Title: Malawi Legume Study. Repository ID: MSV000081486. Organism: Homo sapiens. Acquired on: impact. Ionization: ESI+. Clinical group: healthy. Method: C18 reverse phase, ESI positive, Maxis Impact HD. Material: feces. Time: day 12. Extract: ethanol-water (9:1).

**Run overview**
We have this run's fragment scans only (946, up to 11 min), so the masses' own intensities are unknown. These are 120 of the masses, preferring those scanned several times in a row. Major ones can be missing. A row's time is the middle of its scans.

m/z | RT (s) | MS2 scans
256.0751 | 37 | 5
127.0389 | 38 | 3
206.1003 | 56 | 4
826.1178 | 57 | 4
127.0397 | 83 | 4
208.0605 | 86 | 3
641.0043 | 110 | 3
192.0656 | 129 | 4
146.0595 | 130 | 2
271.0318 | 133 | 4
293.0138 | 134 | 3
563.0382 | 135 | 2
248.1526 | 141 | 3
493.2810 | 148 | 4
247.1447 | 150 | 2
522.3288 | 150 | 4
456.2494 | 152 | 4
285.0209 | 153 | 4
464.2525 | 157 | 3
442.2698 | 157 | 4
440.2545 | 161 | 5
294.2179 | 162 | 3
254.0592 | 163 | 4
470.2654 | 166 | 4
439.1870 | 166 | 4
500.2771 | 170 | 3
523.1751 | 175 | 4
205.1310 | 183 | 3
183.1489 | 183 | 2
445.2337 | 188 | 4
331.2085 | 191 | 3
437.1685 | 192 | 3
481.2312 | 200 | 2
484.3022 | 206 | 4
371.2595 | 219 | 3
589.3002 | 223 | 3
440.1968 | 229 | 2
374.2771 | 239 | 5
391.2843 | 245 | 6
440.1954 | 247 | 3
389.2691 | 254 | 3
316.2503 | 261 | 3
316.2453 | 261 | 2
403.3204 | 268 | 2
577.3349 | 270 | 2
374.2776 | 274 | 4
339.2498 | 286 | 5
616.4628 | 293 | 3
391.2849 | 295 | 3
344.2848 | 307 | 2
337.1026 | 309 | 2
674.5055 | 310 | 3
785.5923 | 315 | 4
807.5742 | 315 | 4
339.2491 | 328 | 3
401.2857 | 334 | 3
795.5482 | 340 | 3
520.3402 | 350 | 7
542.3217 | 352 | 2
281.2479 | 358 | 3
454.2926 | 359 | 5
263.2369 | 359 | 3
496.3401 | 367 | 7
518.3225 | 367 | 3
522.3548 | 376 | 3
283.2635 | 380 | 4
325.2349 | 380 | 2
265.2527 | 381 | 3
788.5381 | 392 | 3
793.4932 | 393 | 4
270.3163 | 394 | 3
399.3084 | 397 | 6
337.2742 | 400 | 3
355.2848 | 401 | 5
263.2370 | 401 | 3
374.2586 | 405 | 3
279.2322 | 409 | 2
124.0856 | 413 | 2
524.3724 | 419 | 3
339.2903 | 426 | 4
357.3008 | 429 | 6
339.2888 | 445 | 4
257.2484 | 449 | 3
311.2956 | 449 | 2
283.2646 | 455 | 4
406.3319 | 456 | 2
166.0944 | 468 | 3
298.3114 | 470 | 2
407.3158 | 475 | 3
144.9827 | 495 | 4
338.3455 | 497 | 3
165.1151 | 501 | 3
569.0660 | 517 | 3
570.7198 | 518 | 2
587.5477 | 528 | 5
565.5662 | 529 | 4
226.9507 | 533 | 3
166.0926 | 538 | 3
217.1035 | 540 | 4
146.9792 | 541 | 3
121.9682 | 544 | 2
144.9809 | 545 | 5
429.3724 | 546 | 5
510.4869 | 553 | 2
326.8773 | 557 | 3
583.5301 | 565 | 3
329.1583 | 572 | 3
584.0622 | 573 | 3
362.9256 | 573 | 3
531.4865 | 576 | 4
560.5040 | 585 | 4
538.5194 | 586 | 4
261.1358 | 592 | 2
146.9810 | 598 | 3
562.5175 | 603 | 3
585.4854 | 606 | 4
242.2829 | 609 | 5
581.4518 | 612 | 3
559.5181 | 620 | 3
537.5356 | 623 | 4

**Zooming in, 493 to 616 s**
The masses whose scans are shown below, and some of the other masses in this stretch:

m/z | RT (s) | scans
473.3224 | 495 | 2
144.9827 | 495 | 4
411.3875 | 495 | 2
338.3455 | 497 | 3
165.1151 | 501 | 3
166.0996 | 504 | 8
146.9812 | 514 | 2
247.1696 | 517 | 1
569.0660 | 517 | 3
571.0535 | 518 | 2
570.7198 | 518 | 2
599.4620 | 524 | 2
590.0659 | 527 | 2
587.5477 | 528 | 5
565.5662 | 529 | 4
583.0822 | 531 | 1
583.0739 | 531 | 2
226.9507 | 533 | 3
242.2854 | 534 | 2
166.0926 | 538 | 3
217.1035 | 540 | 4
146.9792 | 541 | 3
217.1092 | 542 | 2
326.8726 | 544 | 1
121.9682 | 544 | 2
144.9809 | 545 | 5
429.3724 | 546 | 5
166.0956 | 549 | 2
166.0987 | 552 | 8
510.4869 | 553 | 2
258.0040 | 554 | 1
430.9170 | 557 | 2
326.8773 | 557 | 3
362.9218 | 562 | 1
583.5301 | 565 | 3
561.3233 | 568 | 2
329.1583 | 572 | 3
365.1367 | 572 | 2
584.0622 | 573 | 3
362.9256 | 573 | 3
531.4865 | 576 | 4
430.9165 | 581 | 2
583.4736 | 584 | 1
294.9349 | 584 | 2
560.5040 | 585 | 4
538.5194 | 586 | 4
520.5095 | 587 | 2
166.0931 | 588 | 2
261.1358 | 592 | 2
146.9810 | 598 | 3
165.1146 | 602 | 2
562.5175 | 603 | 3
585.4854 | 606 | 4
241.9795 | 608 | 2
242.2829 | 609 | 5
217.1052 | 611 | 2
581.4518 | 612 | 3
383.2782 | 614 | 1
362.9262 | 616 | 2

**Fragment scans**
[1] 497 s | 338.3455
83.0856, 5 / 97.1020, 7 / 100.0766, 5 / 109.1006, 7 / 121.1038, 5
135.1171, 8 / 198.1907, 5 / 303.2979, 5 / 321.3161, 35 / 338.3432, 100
Fragments with one fitting formula: 135.1171 C10H15+, 109.1006 C8H13+, 83.0856 C6H11+.

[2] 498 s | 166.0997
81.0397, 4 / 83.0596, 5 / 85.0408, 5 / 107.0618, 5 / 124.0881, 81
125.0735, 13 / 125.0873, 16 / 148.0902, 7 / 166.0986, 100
Mass differences fit C2H2O to 124.0881.

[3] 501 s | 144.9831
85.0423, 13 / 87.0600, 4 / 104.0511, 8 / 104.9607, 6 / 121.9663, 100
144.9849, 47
Ion formula probably C5H2N2NaS+. Much of the strong signal is not assigned to this ion.

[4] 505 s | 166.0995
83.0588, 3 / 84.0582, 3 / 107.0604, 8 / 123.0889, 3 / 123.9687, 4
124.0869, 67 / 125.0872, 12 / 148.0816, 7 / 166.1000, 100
Unassigned.

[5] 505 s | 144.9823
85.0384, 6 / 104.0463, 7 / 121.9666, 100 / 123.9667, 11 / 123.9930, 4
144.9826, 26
Likely inorganic or metal-containing ion.

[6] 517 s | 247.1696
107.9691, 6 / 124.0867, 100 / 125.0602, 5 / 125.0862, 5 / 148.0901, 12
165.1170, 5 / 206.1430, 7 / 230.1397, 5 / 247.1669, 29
Ion formula probably C16H23O2+. A better scan would help confirm this. Much of the strong signal is not assigned to this ion.

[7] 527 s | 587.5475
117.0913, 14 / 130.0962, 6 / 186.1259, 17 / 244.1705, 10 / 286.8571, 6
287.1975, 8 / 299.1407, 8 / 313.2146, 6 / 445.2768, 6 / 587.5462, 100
Ion formula probably C36H72N2NaO2+. This ion alone may not settle the call.

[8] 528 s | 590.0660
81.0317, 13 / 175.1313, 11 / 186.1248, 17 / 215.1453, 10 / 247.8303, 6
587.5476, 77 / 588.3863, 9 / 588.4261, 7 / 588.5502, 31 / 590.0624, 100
Likely inorganic or metal-containing ion.

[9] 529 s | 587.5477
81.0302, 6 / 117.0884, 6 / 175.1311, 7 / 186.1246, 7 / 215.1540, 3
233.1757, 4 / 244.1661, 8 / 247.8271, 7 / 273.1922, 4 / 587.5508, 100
Ion formula probably C36H72N2NaO2+. This ion alone may not settle the call.

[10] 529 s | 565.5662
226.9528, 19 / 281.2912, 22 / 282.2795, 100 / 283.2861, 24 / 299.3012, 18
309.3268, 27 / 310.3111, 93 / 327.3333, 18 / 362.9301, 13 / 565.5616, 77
Tentative formulas, best first: C36H73N2O2+, score 0.21.

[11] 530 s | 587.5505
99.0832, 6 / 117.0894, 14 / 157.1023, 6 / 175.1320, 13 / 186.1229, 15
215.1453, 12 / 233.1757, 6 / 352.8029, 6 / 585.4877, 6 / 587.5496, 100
Ion formula probably C36H72N2NaO2+. This ion alone may not settle the call.

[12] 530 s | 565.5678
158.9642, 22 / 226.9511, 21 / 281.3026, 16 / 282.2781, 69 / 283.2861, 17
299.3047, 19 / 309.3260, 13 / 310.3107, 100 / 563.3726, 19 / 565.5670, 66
Ion formula probably C36H73N2O2+.
Assigned peaks: m/z 565.5670 C36H73N2O2+ (precursor); m/z 310.3107 C20H40NO+; m/z 309.3260 C20H41N2+; m/z 299.3047 C18H39N2O+; m/z 282.2781 C18H36NO+
Possible structures for C36H72N2O2 [M+H]+ (probability): N-[2-(hexadecanoylamino)ethyl]octadecanamide, CCCCCCCCCCCCCCCCCC(=O)NCCNC(=O)CCCCCCCCCCCCCCC, p=0.27; N-[4-(hexadecanoylamino)butyl]hexadecanamide, CCCCCCCCCCCCCCCC(=O)NCCCCNC(=O)CCCCCCCCCCCCCCC, p=0.07; other, p=0.66

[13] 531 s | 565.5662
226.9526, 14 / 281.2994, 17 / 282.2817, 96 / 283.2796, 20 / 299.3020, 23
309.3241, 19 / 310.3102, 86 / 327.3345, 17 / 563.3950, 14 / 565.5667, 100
Ion formula probably C36H73N2O2+.

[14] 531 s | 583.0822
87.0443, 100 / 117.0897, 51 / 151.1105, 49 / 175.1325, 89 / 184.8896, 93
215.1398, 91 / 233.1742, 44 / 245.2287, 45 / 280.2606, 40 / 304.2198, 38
Fragments with one fitting formula: 87.0443 C4H7O2+.

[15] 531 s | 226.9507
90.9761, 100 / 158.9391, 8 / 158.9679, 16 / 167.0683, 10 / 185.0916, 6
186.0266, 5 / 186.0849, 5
Likely salt cluster ion.

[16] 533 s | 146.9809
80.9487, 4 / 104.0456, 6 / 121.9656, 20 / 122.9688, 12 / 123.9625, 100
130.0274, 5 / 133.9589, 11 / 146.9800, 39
Likely inorganic or metal-containing ion.

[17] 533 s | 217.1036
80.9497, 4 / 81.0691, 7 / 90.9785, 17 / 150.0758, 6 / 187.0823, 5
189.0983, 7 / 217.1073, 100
Likely inorganic or metal-containing ion. A better scan would help confirm this.

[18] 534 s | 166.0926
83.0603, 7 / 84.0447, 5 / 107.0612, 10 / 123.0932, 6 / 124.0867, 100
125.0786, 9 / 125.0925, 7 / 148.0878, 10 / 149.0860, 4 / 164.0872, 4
Not annotated.

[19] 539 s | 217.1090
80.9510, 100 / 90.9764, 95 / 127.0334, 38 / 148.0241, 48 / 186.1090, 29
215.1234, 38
Likely inorganic or metal-containing ion. A better scan would help confirm this.

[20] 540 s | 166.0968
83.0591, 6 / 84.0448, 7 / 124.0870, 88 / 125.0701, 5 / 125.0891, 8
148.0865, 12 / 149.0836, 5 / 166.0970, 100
Ion C8H12N3O+, likely [M+H]+ of C8H11N3O; structure open. A better scan would help confirm this.
Assigned peaks: m/z 166.0970 C8H12N3O+ (precursor); m/z 148.0865 C8H10N3+; m/z 125.0701 C6H9N2O+; m/z 124.0870 C6H10N3+; m/z 84.0448 C4H6NO+

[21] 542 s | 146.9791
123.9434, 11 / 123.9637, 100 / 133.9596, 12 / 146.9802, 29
Likely inorganic or metal-containing ion. A better scan would help confirm this.

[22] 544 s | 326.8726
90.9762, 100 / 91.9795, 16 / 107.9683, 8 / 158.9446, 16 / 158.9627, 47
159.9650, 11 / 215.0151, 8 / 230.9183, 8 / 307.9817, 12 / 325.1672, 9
Likely inorganic or metal-containing ion. A better scan would help confirm this.

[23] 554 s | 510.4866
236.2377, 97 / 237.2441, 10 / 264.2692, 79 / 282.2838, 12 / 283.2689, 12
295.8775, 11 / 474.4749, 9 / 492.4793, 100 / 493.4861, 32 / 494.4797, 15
Ion formula C32H64NO3+; adduct and structure open. Class: Sphingolipids. A better scan would help confirm this.
Assigned peaks: m/z 264.2692 C18H34N+; m/z 236.2377 C16H30N+

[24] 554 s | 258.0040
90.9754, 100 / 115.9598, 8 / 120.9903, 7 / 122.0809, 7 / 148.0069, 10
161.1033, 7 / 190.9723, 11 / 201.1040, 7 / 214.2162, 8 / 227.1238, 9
Likely inorganic or metal-containing ion.

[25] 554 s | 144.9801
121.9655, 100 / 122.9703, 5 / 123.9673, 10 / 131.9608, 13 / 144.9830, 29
Likely inorganic or metal-containing ion.

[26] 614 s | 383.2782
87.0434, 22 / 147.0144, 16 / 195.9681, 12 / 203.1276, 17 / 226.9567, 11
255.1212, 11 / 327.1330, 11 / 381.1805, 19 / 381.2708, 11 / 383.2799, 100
Fragments with one fitting formula: 87.0434 C4H7O2+.

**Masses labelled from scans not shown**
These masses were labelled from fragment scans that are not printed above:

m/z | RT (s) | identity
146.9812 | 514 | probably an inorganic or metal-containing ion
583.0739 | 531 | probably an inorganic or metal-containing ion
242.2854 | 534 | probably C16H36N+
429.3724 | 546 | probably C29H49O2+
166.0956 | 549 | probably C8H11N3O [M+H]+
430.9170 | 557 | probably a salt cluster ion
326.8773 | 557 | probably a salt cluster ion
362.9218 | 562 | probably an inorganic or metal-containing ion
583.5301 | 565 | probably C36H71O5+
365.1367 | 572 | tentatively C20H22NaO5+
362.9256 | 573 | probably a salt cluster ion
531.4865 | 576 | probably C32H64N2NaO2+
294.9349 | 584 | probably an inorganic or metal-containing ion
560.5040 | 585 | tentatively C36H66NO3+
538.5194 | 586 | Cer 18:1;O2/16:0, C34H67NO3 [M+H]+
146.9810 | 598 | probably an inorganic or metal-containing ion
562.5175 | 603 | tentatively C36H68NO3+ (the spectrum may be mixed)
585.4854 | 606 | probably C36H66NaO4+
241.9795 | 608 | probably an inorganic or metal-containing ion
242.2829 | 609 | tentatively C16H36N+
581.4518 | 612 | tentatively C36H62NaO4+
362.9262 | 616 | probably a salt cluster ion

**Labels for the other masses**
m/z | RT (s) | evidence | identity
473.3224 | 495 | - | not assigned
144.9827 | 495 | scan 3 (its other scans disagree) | tentatively C5H2N2NaS+ (the spectrum may be mixed)
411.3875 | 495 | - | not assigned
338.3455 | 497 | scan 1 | not assigned
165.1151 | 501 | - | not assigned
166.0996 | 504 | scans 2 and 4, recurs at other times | not assigned (perhaps background, or a peak's tail)
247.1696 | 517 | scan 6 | tentatively C16H23O2+ (the spectrum may be mixed)
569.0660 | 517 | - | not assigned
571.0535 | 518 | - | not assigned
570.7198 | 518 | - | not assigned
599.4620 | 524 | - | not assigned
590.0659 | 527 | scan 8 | probably an inorganic or metal-containing ion
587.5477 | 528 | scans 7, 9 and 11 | tentatively C36H72N2NaO2+
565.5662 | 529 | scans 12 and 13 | tentatively C36H73N2O2+
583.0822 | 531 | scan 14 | not assigned
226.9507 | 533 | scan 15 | probably a salt cluster ion
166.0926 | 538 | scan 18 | not assigned
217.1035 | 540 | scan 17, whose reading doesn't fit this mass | not assigned
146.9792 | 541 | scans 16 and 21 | probably an inorganic or metal-containing ion
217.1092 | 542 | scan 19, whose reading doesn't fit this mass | not assigned
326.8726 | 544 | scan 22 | probably an inorganic or metal-containing ion
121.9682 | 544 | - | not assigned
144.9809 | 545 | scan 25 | probably an inorganic or metal-containing ion
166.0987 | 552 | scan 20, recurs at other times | probably C8H11N3O [M+H]+ (perhaps background, or a peak's tail)
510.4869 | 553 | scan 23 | probably C32H64NO3+
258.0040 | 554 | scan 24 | probably an inorganic or metal-containing ion
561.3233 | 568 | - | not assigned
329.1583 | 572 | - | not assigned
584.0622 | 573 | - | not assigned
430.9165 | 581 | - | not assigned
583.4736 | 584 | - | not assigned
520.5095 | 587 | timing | probably [M+H-H2O]+ of the molecule that gives 538.5194 (Cer 18:1;O2/16:0)
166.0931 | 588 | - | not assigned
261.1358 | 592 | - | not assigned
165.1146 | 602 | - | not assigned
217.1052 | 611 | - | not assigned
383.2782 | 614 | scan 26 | not assigned

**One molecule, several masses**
- At 586 s, 2 masses probably come from one molecule, Cer 18:1;O2/16:0 (C34H67NO3): 538.5194 [M+H]+ and 520.5095 [M+H-H2O]+.